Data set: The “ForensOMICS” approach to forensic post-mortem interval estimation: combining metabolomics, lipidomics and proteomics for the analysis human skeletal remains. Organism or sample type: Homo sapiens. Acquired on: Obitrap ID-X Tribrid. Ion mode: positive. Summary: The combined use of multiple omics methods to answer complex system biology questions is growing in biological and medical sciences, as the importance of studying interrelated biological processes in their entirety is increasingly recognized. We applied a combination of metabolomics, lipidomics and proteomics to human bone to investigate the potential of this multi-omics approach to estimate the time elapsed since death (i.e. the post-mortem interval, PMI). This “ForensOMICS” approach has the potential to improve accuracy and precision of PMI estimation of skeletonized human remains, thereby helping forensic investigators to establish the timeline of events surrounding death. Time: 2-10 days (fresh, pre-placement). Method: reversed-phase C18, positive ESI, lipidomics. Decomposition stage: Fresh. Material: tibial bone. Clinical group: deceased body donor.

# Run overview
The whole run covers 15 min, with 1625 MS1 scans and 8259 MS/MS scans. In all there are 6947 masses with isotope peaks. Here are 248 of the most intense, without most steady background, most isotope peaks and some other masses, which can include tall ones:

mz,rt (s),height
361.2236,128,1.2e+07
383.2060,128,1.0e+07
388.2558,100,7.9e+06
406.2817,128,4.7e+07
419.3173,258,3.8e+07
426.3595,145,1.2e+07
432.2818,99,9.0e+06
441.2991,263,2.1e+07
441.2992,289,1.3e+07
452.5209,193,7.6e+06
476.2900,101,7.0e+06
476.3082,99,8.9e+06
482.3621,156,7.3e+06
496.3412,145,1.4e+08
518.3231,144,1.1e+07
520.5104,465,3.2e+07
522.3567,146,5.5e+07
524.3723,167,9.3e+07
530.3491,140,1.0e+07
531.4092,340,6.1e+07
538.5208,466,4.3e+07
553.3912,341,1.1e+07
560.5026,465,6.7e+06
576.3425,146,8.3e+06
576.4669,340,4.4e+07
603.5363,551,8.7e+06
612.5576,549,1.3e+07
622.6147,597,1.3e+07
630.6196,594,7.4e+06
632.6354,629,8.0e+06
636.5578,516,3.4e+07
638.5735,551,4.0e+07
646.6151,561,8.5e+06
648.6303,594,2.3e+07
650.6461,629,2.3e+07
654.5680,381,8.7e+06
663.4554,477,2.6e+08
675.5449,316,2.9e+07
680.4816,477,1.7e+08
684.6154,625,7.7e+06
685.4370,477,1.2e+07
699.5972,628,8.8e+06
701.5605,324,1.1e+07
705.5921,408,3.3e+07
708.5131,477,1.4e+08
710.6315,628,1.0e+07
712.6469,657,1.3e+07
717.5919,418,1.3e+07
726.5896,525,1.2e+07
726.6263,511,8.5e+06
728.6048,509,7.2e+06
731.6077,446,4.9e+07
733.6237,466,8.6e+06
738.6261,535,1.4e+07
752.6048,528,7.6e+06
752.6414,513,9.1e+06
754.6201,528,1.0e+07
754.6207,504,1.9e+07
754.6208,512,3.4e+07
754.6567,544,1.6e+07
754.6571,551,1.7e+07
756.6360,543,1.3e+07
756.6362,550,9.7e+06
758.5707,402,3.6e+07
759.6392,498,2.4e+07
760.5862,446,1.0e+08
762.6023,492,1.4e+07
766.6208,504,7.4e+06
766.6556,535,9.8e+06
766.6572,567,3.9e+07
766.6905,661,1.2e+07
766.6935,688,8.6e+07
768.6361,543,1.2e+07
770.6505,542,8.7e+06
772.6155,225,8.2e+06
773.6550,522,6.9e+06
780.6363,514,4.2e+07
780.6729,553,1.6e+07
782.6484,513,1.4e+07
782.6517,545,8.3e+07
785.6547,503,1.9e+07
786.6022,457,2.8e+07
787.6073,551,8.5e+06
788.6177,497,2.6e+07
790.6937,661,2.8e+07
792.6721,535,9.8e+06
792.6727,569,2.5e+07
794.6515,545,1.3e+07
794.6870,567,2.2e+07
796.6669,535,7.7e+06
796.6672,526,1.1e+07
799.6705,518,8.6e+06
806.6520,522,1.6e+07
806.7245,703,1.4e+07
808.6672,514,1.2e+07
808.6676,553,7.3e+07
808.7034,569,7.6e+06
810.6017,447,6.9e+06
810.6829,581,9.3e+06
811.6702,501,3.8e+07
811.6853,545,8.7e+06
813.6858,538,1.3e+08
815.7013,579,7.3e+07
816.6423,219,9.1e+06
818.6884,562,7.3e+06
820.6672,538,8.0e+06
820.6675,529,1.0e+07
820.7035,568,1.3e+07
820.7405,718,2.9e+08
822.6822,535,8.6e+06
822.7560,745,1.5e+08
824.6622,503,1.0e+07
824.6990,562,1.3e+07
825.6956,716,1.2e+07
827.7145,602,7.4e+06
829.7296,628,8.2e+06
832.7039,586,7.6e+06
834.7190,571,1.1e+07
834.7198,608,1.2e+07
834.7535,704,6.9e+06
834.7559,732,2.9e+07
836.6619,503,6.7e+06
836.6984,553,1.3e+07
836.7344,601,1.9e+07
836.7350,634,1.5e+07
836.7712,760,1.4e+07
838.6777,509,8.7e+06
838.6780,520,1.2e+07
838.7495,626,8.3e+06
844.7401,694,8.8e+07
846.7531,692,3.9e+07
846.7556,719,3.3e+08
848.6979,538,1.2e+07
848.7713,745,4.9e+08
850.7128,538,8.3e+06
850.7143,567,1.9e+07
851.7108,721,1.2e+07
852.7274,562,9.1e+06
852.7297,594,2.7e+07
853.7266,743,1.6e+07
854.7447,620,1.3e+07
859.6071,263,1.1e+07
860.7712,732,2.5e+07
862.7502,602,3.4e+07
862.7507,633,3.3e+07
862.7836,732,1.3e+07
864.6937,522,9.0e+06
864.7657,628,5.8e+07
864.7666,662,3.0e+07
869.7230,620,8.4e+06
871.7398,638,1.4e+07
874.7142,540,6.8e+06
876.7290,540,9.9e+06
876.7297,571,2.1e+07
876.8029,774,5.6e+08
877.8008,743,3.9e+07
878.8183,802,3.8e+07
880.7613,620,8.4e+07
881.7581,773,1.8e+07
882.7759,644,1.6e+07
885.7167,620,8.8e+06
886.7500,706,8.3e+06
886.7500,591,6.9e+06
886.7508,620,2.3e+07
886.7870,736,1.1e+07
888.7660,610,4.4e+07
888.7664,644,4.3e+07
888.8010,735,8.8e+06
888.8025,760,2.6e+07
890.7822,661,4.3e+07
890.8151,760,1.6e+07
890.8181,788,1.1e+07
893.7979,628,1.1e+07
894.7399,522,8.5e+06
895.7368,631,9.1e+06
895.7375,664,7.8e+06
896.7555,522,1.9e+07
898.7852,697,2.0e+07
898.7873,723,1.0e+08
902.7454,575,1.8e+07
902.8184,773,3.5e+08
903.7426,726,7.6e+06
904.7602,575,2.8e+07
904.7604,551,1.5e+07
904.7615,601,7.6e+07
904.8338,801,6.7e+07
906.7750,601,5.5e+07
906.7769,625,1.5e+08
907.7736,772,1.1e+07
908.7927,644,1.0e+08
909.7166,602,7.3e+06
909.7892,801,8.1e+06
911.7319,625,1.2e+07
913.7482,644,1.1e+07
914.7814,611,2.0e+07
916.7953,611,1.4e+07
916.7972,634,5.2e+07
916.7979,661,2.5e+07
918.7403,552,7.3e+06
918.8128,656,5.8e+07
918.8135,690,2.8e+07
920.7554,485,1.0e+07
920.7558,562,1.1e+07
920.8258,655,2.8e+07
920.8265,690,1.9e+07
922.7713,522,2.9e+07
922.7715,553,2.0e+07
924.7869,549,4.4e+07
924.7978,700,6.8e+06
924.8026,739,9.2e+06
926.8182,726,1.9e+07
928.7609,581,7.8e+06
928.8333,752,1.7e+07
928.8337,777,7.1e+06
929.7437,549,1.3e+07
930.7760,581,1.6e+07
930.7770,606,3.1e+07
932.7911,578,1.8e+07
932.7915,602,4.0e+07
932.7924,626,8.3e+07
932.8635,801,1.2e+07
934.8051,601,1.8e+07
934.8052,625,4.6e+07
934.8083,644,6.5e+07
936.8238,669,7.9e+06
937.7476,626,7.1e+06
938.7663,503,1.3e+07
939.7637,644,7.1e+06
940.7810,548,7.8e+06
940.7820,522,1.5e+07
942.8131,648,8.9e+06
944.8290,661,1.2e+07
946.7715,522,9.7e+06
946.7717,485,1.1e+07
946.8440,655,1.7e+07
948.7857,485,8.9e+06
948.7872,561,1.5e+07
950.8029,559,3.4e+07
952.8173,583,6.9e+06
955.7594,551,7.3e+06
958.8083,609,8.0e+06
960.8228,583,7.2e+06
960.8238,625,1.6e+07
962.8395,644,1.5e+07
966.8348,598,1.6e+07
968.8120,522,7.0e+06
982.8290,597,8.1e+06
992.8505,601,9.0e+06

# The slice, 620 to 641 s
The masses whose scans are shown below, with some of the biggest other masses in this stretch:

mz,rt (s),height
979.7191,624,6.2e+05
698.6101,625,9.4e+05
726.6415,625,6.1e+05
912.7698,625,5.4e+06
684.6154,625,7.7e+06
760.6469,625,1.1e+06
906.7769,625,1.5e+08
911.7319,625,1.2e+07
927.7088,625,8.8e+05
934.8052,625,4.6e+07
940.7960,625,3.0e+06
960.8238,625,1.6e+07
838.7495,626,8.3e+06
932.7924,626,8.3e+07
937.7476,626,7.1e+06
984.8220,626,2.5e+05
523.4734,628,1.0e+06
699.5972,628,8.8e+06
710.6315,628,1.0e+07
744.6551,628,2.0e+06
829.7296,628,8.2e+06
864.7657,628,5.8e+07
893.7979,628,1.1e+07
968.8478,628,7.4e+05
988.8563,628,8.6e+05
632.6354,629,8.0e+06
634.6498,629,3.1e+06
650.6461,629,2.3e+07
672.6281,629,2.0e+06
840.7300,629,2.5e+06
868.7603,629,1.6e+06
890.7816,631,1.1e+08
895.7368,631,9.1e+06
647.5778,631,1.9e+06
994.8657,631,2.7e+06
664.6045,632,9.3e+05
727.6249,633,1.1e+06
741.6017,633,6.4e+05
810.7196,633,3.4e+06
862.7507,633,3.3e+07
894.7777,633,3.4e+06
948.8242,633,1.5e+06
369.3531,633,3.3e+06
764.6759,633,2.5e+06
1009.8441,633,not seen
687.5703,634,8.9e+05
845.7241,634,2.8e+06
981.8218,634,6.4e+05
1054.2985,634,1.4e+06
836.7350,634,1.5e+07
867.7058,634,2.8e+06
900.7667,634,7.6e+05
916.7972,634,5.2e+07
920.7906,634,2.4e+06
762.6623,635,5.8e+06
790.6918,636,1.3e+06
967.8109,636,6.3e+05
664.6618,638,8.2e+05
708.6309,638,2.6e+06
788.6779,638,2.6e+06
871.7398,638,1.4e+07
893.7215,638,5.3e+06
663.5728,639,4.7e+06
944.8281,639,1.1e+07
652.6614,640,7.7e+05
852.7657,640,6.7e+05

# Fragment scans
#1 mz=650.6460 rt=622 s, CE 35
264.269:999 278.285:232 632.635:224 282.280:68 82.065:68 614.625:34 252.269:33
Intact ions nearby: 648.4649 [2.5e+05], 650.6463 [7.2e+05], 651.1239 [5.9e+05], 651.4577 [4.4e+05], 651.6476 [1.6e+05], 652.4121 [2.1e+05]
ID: Fragments are those of a ceramide. Mass fits Cer 18:1;O2/24:0, C42H83NO3, as [M+H]+. Double-bond positions are not determined.
Peaks: 82.065 = C5H8N+ | 264.269 = C18H34N+ | 278.285 = C19H36N+ | 282.280 = C18H36NO+ | 632.635 = C42H82NO2+ (loss of H2O)

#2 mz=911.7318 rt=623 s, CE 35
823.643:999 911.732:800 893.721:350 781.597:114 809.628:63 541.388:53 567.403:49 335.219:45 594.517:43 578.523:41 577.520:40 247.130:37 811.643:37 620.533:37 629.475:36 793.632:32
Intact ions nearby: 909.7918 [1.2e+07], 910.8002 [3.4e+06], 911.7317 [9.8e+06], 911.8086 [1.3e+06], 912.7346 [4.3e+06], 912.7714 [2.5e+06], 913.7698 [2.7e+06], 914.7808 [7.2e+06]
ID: Best ion formula, uncertain: C55H100NaO8+.
Peaks: 335.219 = C18H32NaO4+ | 541.388 = C32H54NaO5+ | 567.403 = C34H56NaO5+ | 781.597 = C47H82NaO7+ (loss of C8H18O) | 809.628 = C49H86NaO7+ (loss of C6H14O) | 823.643 = C50H88NaO7+ (loss of C5H12O) | 893.721 = C55H98NaO7+ (loss of H2O) | 911.732 = precursor

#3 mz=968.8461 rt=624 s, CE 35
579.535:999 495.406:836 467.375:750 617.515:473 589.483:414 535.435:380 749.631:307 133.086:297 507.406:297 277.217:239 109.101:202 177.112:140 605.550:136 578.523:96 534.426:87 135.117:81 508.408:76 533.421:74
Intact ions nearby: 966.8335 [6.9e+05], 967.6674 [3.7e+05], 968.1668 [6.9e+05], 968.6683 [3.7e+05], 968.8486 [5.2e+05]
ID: Small ions: 135.117 C10H15+, 109.101 C8H13+.

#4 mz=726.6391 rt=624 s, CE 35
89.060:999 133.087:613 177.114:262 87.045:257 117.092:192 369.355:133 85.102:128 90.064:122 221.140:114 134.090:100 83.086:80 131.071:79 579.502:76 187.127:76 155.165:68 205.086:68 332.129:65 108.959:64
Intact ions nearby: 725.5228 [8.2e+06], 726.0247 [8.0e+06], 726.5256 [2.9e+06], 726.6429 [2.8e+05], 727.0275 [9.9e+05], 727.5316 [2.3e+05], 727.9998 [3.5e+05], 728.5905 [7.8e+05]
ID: Small ions: 117.092 C6H13O2+, 89.060 C4H9O2+, 87.045 C4H7O2+, 85.102 C6H13+, 83.086 C6H11+. Possible markers: 89.060 (polyethylene glycol unit). The spectrum may be mixed.

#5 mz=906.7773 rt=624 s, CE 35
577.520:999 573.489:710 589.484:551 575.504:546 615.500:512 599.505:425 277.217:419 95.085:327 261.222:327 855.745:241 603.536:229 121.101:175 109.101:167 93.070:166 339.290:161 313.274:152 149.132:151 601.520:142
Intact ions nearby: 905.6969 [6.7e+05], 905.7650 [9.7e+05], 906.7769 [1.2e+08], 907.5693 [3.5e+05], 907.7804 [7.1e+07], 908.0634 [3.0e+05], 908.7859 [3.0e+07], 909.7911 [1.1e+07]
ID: Elutes with scan 2, and the two masses fit one molecule, C55H100O8, as [M+Na]+ there and [M+NH4]+ here. That would make the ion C55H104NO8+.
Peaks: 93.070 = C7H9+ | 95.085 = C7H11+ | 109.101 = C8H13+ | 121.101 = C9H13+ | 149.132 = C11H17+ | 261.222 = C18H29O+ | 277.217 = C18H29O2+ | 313.274 = C19H37O3+ | 339.290 = C21H39O3+ | 573.489 = C37H65O4+ | 575.504 = C37H67O4+ | 577.520 = C37H69O4+ | 589.484 = C37H65O5+ | 601.520 = C39H69O4+ | 603.536 = C39H71O4+

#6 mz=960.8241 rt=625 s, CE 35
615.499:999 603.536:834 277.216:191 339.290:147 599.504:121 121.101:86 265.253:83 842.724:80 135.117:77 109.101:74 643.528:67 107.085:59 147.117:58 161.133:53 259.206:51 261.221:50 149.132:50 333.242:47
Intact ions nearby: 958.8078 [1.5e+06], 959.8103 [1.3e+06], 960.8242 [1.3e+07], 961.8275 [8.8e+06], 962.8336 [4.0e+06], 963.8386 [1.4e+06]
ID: Best ion formula, uncertain: C59H110NO8+.
Peaks: 107.085 = C8H11+ | 109.101 = C8H13+ | 121.101 = C9H13+ | 135.117 = C10H15+ | 147.117 = C11H15+ | 149.132 = C11H17+ | 161.133 = C12H17+ | 259.206 = C18H27O+ | 261.221 = C18H29O+ | 265.253 = C18H33O+ | 277.216 = C18H29O2+ | 333.242 = C21H33O3+ | 339.290 = C21H39O3+ | 599.504 = C39H67O4+ | 603.536 = C39H71O4+ | 615.499 = C39H67O5+ | 643.528 = C41H71O5+ | 842.724 = C53H96NO6+ (loss of C6H14O2)

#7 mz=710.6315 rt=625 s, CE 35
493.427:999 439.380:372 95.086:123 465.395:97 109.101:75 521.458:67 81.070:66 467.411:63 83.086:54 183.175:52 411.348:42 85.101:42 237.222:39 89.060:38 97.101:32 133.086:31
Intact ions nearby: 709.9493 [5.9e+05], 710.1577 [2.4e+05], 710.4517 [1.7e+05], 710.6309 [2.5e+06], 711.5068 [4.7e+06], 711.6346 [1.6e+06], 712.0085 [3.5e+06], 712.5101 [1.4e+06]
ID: Lipid: TG 40:1 (C43H80O6, [M+NH4]+).
Peaks: 81.070 = C6H9+ | 83.086 = C6H11+ | 85.101 = C6H13+ | 95.086 = C7H11+ | 109.101 = C8H13+ | 183.175 = C12H23O+ | 411.348 = C25H47O4+ | 439.380 = C27H51O4+ | 465.395 = C29H53O4+ | 467.411 = C29H55O4+ | 493.427 = C31H57O4+ | 521.458 = C33H61O4+ (loss of C10H23NO2)

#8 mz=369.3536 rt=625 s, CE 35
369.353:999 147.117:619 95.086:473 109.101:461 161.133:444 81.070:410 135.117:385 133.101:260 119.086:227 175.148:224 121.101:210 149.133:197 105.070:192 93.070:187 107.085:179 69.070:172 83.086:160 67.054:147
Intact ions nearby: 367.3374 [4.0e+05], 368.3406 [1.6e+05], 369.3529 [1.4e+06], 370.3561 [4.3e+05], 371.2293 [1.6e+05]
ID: Ion formula C27H45+; adduct and structure open. Estimated probability 1.00.
Peaks: 67.054 = C5H7+ | 69.070 = C5H9+ | 81.070 = C6H9+ | 83.086 = C6H11+ | 93.070 = C7H9+ | 95.086 = C7H11+ | 105.070 = C8H9+ | 107.085 = C8H11+ | 109.101 = C8H13+ | 119.086 = C9H11+ | 121.101 = C9H13+ | 135.117 = C10H15+ | 147.117 = C11H15+ | 149.133 = C11H17+ | 161.133 = C12H17+ | 175.148 = C13H19+ (loss of C14H26) | 369.353 = precursor

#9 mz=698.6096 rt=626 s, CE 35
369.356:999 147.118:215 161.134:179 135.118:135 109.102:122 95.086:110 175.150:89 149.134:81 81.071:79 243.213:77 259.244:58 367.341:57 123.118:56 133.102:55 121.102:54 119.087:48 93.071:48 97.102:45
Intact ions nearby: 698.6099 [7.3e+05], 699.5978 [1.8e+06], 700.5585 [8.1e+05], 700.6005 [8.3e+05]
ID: Small ions: 95.086 C7H11+, 81.071 C6H9+.

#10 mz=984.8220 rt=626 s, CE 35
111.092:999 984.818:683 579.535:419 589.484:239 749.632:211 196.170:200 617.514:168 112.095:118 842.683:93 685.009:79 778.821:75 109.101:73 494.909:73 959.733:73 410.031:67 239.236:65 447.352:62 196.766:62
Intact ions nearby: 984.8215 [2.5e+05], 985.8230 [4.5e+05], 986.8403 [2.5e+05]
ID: Small ions: 111.092 C6H11N2+, 109.101 C8H13+.

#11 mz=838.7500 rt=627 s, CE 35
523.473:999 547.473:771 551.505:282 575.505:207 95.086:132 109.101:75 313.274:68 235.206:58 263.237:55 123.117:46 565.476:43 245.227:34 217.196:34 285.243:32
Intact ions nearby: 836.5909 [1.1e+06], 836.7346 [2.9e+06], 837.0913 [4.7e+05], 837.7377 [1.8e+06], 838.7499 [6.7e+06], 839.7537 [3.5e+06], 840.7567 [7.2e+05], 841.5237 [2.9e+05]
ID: Best ion formula, uncertain: C51H100NO7+.
Peaks: 95.086 = C7H11+ | 109.101 = C8H13+ | 123.117 = C9H15+ | 235.206 = C16H27O+ | 263.237 = C18H31O+ | 313.274 = C19H37O3+ | 523.473 = C33H63O4+ | 551.505 = C35H67O4+

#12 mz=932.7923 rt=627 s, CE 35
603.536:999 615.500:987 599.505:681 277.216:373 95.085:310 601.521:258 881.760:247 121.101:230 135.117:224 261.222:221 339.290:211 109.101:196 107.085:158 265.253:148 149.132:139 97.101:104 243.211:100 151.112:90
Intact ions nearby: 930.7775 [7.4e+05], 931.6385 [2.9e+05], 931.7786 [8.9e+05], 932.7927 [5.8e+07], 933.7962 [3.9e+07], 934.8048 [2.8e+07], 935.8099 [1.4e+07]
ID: Likely formula C57H102O8 ([M+NH4]+, ion C57H106NO8+). Estimated probability 0.97.
Peaks: 95.085 = C7H11+ | 97.101 = C7H13+ | 107.085 = C8H11+ | 109.101 = C8H13+ | 121.101 = C9H13+ | 135.117 = C10H15+ | 149.132 = C11H17+ | 151.112 = C10H15O+ | 243.211 = C18H27+ | 261.222 = C18H29O+ | 265.253 = C18H33O+ | 277.216 = C18H29O2+ | 339.290 = C21H39O3+ | 599.505 = C39H67O4+ | 601.521 = C39H69O4+ | 603.536 = C39H71O4+ | 615.500 = C39H67O5+

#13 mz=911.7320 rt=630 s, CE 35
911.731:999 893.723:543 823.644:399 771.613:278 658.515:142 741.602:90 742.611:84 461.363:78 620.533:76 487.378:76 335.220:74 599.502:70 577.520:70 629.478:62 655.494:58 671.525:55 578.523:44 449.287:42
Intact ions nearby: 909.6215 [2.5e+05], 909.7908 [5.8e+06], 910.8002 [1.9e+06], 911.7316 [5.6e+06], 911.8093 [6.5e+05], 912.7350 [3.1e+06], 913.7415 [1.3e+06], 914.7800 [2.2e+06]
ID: Best ion formula, uncertain: C55H100NaO8+.
Peaks: 335.220 = C18H32NaO4+ | 449.287 = C24H42NaO6+ | 461.363 = C29H49O4+ | 577.520 = C37H69O4+ | 655.494 = C39H68NaO6+ | 823.644 = C50H88NaO7+ (loss of C5H12O) | 893.723 = C55H98NaO7+ (loss of H2O) | 911.731 = precursor

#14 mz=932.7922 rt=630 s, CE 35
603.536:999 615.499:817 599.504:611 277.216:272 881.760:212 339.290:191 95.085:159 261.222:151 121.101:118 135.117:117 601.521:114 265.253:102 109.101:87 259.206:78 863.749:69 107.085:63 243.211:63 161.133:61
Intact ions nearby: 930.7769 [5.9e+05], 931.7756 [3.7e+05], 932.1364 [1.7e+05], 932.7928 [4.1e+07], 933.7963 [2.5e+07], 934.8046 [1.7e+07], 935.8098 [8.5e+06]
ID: Likely formula C57H102O8 ([M+NH4]+, ion C57H106NO8+). Estimated probability 0.96.
Peaks: 95.085 = C7H11+ | 107.085 = C8H11+ | 109.101 = C8H13+ | 121.101 = C9H13+ | 135.117 = C10H15+ | 161.133 = C12H17+ | 243.211 = C18H27+ | 259.206 = C18H27O+ | 261.222 = C18H29O+ | 265.253 = C18H33O+ | 277.216 = C18H29O2+ | 339.290 = C21H39O3+ | 599.504 = C39H67O4+ | 601.521 = C39H69O4+ | 603.536 = C39H71O4+ | 615.499 = C39H67O5+

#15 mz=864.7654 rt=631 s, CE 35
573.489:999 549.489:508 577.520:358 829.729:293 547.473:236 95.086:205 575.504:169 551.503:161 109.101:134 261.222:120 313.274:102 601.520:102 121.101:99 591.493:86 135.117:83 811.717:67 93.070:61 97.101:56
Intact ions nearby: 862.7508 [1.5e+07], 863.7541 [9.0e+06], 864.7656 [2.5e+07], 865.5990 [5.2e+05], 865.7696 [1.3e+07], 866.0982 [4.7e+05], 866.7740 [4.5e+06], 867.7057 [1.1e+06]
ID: Ion formula C53H102NO7+; adduct and structure open. Estimated probability 0.96.
Peaks: 93.070 = C7H9+ | 95.086 = C7H11+ | 97.101 = C7H13+ | 109.101 = C8H13+ | 121.101 = C9H13+ | 135.117 = C10H15+ | 261.222 = C18H29O+ | 313.274 = C19H37O3+ | 547.473 = C35H63O4+ | 549.489 = C35H65O4+ | 551.503 = C35H67O4+ | 575.504 = C37H67O4+ | 577.520 = C37H69O4+ | 811.717 = C53H95O5+ (loss of 2 H2O + NH3) | 829.729 = C53H97O6+ (loss of H2O + NH3)

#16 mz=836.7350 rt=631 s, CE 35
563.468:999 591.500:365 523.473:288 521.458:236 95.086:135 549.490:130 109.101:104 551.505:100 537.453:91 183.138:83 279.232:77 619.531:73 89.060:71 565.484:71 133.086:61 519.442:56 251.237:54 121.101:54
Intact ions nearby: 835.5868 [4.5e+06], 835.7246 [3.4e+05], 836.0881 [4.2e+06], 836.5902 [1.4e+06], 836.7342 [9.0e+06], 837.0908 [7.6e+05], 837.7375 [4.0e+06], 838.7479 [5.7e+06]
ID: Best ion formula, uncertain: C51H98NO7+.
Peaks: 95.086 = C7H11+ | 109.101 = C8H13+ | 121.101 = C9H13+ | 183.138 = C11H19O2+ | 251.237 = C17H31O+ | 279.232 = C18H31O2+ | 519.442 = C33H59O4+ | 521.458 = C33H61O4+ | 523.473 = C33H63O4+ | 537.453 = C33H61O5+ | 549.490 = C35H65O4+ | 551.505 = C35H67O4+ | 563.468 = C35H63O5+ | 565.484 = C35H65O5+ | 591.500 = C37H67O5+ | 619.531 = C39H71O5+

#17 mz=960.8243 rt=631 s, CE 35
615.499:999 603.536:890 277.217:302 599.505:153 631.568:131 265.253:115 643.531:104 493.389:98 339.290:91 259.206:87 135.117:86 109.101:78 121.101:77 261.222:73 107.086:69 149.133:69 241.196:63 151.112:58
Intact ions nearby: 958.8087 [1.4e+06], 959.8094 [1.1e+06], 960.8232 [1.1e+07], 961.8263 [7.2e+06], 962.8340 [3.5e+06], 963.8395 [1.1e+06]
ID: Best ion formula, uncertain: C59H110NO8+.
Peaks: 107.086 = C8H11+ | 109.101 = C8H13+ | 121.101 = C9H13+ | 135.117 = C10H15+ | 149.133 = C11H17+ | 151.112 = C10H15O+ | 241.196 = C18H25+ | 259.206 = C18H27O+ | 261.222 = C18H29O+ | 265.253 = C18H33O+ | 277.217 = C18H29O2+ | 339.290 = C21H39O3+ | 493.389 = C30H53O5+ | 599.505 = C39H67O4+ | 603.536 = C39H71O4+ | 615.499 = C39H67O5+ | 631.568 = C41H75O4+ | 643.531 = C41H71O5+

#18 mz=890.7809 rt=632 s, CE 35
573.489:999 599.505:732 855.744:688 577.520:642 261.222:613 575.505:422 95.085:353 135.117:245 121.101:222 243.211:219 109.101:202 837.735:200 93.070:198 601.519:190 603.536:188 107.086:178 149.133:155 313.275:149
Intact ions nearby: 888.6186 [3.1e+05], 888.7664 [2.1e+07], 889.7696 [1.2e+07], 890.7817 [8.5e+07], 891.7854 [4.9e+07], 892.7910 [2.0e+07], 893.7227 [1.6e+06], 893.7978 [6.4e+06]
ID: Likely formula C55H100O7 ([M+NH4]+, ion C55H104NO7+). Estimated probability 0.96. Likely class: Glycerolipids.
Peaks: 93.070 = C7H9+ | 95.085 = C7H11+ | 107.086 = C8H11+ | 109.101 = C8H13+ | 121.101 = C9H13+ | 135.117 = C10H15+ | 149.133 = C11H17+ | 243.211 = C18H27+ | 261.222 = C18H29O+ | 313.275 = C19H37O3+ | 573.489 = C37H65O4+ | 575.505 = C37H67O4+ | 577.520 = C37H69O4+ | 601.519 = C39H69O4+ | 603.536 = C39H71O4+ | 837.735 = C55H97O5+ (loss of 2 H2O + NH3) | 855.744 = C55H99O6+ (loss of H2O + NH3)

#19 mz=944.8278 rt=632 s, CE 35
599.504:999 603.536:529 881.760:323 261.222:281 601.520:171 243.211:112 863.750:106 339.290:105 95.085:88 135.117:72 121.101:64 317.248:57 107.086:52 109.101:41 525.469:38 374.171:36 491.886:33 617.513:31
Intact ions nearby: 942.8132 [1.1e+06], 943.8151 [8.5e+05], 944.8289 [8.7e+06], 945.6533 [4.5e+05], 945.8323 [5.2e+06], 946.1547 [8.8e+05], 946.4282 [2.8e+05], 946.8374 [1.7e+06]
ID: Likely formula C59H106O7 ([M+NH4]+, ion C59H110NO7+). Estimated probability 0.91. Likely class: Glycerolipids.
Peaks: 95.085 = C7H11+ | 107.086 = C8H11+ | 109.101 = C8H13+ | 121.101 = C9H13+ | 135.117 = C10H15+ | 243.211 = C18H27+ | 261.222 = C18H29O+ | 317.248 = C21H33O2+ | 339.290 = C21H39O3+ | 599.504 = C39H67O4+ | 601.520 = C39H69O4+ | 603.536 = C39H71O4+ | 863.750 = C57H99O5+ | 881.760 = C57H101O6+

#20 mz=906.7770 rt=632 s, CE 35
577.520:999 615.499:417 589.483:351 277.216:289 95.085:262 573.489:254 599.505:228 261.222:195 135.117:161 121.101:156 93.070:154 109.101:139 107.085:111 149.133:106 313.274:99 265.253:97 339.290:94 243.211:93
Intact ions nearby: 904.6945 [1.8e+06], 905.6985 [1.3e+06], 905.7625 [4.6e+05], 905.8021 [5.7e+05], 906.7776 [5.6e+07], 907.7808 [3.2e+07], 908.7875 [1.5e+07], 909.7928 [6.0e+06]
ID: Comes out with scan 2, and together they fit one molecule, C55H100O8, as [M+Na]+ there and [M+NH4]+ here. The ion is then C55H104NO8+.
Peaks: 93.070 = C7H9+ | 95.085 = C7H11+ | 107.085 = C8H11+ | 109.101 = C8H13+ | 121.101 = C9H13+ | 135.117 = C10H15+ | 149.133 = C11H17+ | 243.211 = C18H27+ | 261.222 = C18H29O+ | 265.253 = C18H33O+ | 277.216 = C18H29O2+ | 313.274 = C19H37O3+ | 339.290 = C21H39O3+ | 573.489 = C37H65O4+ | 577.520 = C37H69O4+ | 589.483 = C37H65O5+

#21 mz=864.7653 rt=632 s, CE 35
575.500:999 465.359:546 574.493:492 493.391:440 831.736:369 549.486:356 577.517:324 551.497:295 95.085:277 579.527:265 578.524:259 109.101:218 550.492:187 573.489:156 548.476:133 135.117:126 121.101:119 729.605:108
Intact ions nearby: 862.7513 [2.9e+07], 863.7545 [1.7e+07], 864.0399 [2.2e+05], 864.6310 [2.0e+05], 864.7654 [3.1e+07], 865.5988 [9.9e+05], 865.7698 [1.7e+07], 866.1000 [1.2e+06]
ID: Best ion formula, uncertain: C53H102NO7+.

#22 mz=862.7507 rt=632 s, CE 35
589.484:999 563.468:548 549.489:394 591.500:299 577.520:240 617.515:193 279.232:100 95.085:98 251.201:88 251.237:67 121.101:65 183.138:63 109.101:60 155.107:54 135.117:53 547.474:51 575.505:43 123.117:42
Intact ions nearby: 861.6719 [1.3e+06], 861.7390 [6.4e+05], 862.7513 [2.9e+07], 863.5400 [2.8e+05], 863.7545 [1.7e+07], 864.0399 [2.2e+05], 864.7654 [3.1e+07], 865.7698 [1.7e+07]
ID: Best ion formula, uncertain: C53H100NO7+.
Peaks: 95.085 = C7H11+ | 109.101 = C8H13+ | 121.101 = C9H13+ | 123.117 = C9H15+ | 135.117 = C10H15+ | 155.107 = C9H15O2+ | 183.138 = C11H19O2+ | 251.201 = C16H27O2+ | 251.237 = C17H31O+ | 279.232 = C18H31O2+ | 547.474 = C35H63O4+ | 549.489 = C35H65O4+ | 563.468 = C35H63O5+ | 575.505 = C37H67O4+ | 577.520 = C37H69O4+ | 589.484 = C37H65O5+ | 591.500 = C37H67O5+ | 617.515 = C39H69O5+

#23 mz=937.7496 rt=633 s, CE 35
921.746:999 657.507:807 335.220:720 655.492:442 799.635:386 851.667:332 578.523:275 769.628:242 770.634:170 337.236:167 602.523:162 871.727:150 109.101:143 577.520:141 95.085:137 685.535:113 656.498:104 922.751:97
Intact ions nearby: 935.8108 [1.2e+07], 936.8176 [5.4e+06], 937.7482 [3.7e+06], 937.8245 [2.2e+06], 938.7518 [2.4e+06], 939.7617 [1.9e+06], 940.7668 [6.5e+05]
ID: Appears at about the same time as scan 12, and together they fit one molecule, C57H102O8, as [M+NH4]+ there and [M+Na]+ here. The ion is then C57H102NaO8+.
Peaks: 95.085 = C7H11+ | 109.101 = C8H13+ | 335.220 = C18H32NaO4+ | 337.236 = C18H34NaO4+ | 577.520 = C37H69O4+

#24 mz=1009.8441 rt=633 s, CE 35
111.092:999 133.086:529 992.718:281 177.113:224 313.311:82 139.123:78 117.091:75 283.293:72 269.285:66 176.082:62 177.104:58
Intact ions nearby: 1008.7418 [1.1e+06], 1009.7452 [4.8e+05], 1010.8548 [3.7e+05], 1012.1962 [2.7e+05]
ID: Small ions: 139.123 C8H15N2+, 117.091 C6H13O2+, 111.092 C6H11N2+.

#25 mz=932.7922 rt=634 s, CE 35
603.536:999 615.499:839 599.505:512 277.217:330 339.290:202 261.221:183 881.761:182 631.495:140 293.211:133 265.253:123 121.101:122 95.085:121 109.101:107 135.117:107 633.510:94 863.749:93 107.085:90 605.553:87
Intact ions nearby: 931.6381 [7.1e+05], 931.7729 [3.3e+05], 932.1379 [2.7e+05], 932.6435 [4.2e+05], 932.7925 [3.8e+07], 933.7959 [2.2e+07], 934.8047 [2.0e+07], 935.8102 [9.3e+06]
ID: Likely formula C57H102O8 ([M+NH4]+, ion C57H106NO8+). Estimated probability 0.95. Likely class: Glycerolipids.
Peaks: 95.085 = C7H11+ | 107.085 = C8H11+ | 109.101 = C8H13+ | 121.101 = C9H13+ | 135.117 = C10H15+ | 261.221 = C18H29O+ | 265.253 = C18H33O+ | 277.217 = C18H29O2+ | 293.211 = C18H29O3+ | 339.290 = C21H39O3+ | 599.505 = C39H67O4+ | 603.536 = C39H71O4+ | 605.553 = C39H73O4+ | 615.499 = C39H67O5+ | 631.495 = C39H67O6+ | 633.510 = C39H69O6+

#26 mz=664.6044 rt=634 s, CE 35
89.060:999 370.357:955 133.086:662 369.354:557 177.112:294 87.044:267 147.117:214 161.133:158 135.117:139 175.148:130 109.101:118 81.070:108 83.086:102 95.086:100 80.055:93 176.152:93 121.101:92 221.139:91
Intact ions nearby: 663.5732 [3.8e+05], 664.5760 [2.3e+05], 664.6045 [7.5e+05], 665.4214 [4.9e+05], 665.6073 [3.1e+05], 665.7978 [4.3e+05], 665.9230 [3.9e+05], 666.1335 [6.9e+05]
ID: Level 3: CE 18:3 | C45H74O2 | [M+NH4]+. Double-bond position and branching are not determined.
Peaks: 81.070 = C6H9+ | 83.086 = C6H11+ | 87.044 = C4H7O2+ | 95.086 = C7H11+ | 109.101 = C8H13+ | 121.101 = C9H13+ | 135.117 = C10H15+ | 147.117 = C11H15+ | 161.133 = C12H17+ | 175.148 = C13H19+

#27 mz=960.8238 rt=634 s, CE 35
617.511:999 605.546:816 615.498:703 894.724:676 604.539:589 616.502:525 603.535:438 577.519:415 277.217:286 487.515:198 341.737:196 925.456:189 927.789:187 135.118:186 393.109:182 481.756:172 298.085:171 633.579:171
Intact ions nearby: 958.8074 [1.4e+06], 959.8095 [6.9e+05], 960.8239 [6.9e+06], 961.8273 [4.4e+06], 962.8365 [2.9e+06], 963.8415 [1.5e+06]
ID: Best ion formula, uncertain: C59H110NO8+.

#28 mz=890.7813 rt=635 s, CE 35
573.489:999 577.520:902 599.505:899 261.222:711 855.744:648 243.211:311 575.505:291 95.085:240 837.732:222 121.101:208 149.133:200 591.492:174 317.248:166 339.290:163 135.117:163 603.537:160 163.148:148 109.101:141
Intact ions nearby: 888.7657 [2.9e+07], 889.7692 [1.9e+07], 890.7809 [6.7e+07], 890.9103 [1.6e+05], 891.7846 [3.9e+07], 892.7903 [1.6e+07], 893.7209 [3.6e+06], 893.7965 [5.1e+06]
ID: Likely formula C55H100O7 ([M+NH4]+, ion C55H104NO7+). Estimated probability 0.96.
Peaks: 95.085 = C7H11+ | 109.101 = C8H13+ | 121.101 = C9H13+ | 135.117 = C10H15+ | 149.133 = C11H17+ | 163.148 = C12H19+ | 243.211 = C18H27+ | 261.222 = C18H29O+ | 317.248 = C21H33O2+ | 339.290 = C21H39O3+ | 573.489 = C37H65O4+ | 575.505 = C37H67O4+ | 577.520 = C37H69O4+ | 603.537 = C39H71O4+ | 837.732 = C55H97O5+ (loss of 2 H2O + NH3) | 855.744 = C55H99O6+ (loss of H2O + NH3)

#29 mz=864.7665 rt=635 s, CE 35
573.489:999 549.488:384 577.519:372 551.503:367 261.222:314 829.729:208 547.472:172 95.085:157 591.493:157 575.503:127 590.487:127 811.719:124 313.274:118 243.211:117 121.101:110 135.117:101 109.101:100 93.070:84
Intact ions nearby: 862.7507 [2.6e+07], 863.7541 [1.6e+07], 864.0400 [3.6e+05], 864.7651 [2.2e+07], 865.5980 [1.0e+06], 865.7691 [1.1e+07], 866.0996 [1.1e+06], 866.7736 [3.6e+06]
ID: Ion formula C53H102NO7+; adduct and structure open. Estimated probability 0.96.
Peaks: 93.070 = C7H9+ | 95.085 = C7H11+ | 109.101 = C8H13+ | 121.101 = C9H13+ | 135.117 = C10H15+ | 243.211 = C18H27+ | 261.222 = C18H29O+ | 313.274 = C19H37O3+ | 547.472 = C35H63O4+ | 549.488 = C35H65O4+ | 551.503 = C35H67O4+ | 575.503 = C37H67O4+ | 577.519 = C37H69O4+ | 811.719 = C53H95O5+ (loss of 2 H2O + NH3) | 829.729 = C53H97O6+ (loss of H2O + NH3)

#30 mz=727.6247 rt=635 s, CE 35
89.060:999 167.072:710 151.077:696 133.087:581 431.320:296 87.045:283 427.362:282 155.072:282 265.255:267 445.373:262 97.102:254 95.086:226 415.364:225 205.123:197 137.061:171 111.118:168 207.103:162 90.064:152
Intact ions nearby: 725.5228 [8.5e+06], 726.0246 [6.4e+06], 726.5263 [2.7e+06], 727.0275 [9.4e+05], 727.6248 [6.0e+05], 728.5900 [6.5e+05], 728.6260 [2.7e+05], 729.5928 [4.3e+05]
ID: Small ions: 111.118 C8H15+, 97.102 C7H13+, 95.086 C7H11+, 89.060 C4H9O2+, 87.045 C4H7O2+. Possible markers: 89.060 (polyethylene glycol unit). The spectrum may be mixed.

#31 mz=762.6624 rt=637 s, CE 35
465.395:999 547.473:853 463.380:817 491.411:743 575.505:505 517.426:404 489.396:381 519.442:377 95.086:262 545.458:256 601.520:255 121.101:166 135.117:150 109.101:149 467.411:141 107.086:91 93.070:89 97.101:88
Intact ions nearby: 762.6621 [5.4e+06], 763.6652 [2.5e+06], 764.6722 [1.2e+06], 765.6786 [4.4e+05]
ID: Level 3: TG 44:3 | C47H84O6 | [M+NH4]+.
Peaks: 93.070 = C7H9+ | 95.086 = C7H11+ | 97.101 = C7H13+ | 107.086 = C8H11+ | 109.101 = C8H13+ | 121.101 = C9H13+ | 135.117 = C10H15+ | 463.380 = C29H51O4+ | 465.395 = C29H53O4+ | 467.411 = C29H55O4+ | 489.396 = C31H53O4+ | 491.411 = C31H55O4+ | 517.426 = C33H57O4+ | 519.442 = C33H59O4+ | 545.458 = C35H61O4+ | 547.473 = C35H63O4+ | 575.505 = C37H67O4+ (loss of C10H21NO2) | 601.520 = C39H69O4+ (loss of C8H19NO2)

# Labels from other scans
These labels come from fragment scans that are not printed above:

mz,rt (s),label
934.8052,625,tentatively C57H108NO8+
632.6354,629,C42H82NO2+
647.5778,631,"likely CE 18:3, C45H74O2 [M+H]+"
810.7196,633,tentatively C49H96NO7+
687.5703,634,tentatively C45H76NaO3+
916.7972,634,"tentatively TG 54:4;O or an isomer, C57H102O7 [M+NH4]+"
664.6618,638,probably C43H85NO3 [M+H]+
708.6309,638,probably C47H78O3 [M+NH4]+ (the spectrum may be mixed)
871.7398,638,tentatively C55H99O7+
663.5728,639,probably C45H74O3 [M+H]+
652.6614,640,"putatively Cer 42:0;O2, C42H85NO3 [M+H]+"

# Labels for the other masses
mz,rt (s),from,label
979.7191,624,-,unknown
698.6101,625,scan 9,unknown
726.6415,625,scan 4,unknown
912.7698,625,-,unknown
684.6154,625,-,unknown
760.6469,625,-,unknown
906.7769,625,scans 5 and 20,"tentatively C55H104NO8+, which with 911.7319 and 927.7088 fits [M+NH4]+ of C55H100O8"
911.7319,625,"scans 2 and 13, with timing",probably [M+Na]+ of the molecule that gives 906.7769 (tentatively C55H100O8)
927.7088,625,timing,probably [M+K]+ of the molecule that gives 906.7769 (tentatively C55H100O8)
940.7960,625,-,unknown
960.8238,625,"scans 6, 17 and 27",tentatively C59H110NO8+
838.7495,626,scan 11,tentatively C51H100NO7+
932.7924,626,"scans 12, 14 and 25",probably C57H102O8 [M+NH4]+
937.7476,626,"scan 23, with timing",probably [M+Na]+ of the molecule that gives 932.7924 (C57H102O8)
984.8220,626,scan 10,unknown
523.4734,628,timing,probably an in-source fragment of the molecule that gives 838.7495 (tentatively C51H100NO7+)
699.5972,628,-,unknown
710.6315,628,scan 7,"TG 40:1, C43H80O6 [M+NH4]+"
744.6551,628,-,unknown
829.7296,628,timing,probably an in-source fragment of the molecule that gives 864.7657 (C53H102NO7+)
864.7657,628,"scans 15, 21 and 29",C53H102NO7+
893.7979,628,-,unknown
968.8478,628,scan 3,unknown
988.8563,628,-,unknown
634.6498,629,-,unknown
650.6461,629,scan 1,"Cer 18:1;O2/24:0, C42H83NO3 [M+H]+"
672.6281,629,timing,probably [M+Na]+ of the molecule that gives 650.6461 (Cer 18:1;O2/24:0)
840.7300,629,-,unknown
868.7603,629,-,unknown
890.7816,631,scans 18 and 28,probably C55H100O7 [M+NH4]+
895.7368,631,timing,probably [M+Na]+ of the molecule that gives 890.7816 (C55H100O7)
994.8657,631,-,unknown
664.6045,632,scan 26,"CE 18:3, C45H74O2 [M+NH4]+"
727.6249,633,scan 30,unknown
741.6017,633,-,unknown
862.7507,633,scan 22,"tentatively C53H100NO7+, which with 845.7241 and 867.7058 fits [M+NH4]+ of C53H96O7"
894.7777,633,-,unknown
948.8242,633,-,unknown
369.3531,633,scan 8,C27H45+
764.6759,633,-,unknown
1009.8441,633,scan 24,unknown
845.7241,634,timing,probably [M+H]+ of the molecule that gives 862.7507 (tentatively C53H96O7)
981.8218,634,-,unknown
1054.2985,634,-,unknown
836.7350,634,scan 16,tentatively C51H98NO7+
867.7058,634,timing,probably [M+Na]+ of the molecule that gives 862.7507 (tentatively C53H96O7)
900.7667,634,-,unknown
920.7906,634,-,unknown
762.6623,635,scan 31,"TG 44:3, C47H84O6 [M+NH4]+"
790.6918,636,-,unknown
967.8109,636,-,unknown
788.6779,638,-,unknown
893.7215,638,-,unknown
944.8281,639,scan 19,probably C59H106O7 [M+NH4]+
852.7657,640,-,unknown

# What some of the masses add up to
- At 625 s, 3 masses probably come from one molecule, C55H100O8: 906.7769 [M+NH4]+, 911.7319 [M+Na]+ and 927.7088 [M+K]+.
- At 626 s, 2 masses probably come from one molecule, C57H102O8: 932.7924 [M+NH4]+ and 937.7476 [M+Na]+.
- At 629 s, 2 masses probably come from one molecule, Cer 18:1;O2/24:0 (C42H83NO3): 650.6461 [M+H]+ and 672.6281 [M+Na]+.
- At 631 s, 2 masses probably come from one molecule, C55H100O7: 890.7816 [M+NH4]+ and 895.7368 [M+Na]+.
- At 633 s, 3 masses probably come from one molecule, C53H96O7: 862.7507 [M+NH4]+, 845.7241 [M+H]+ and 867.7058 [M+Na]+.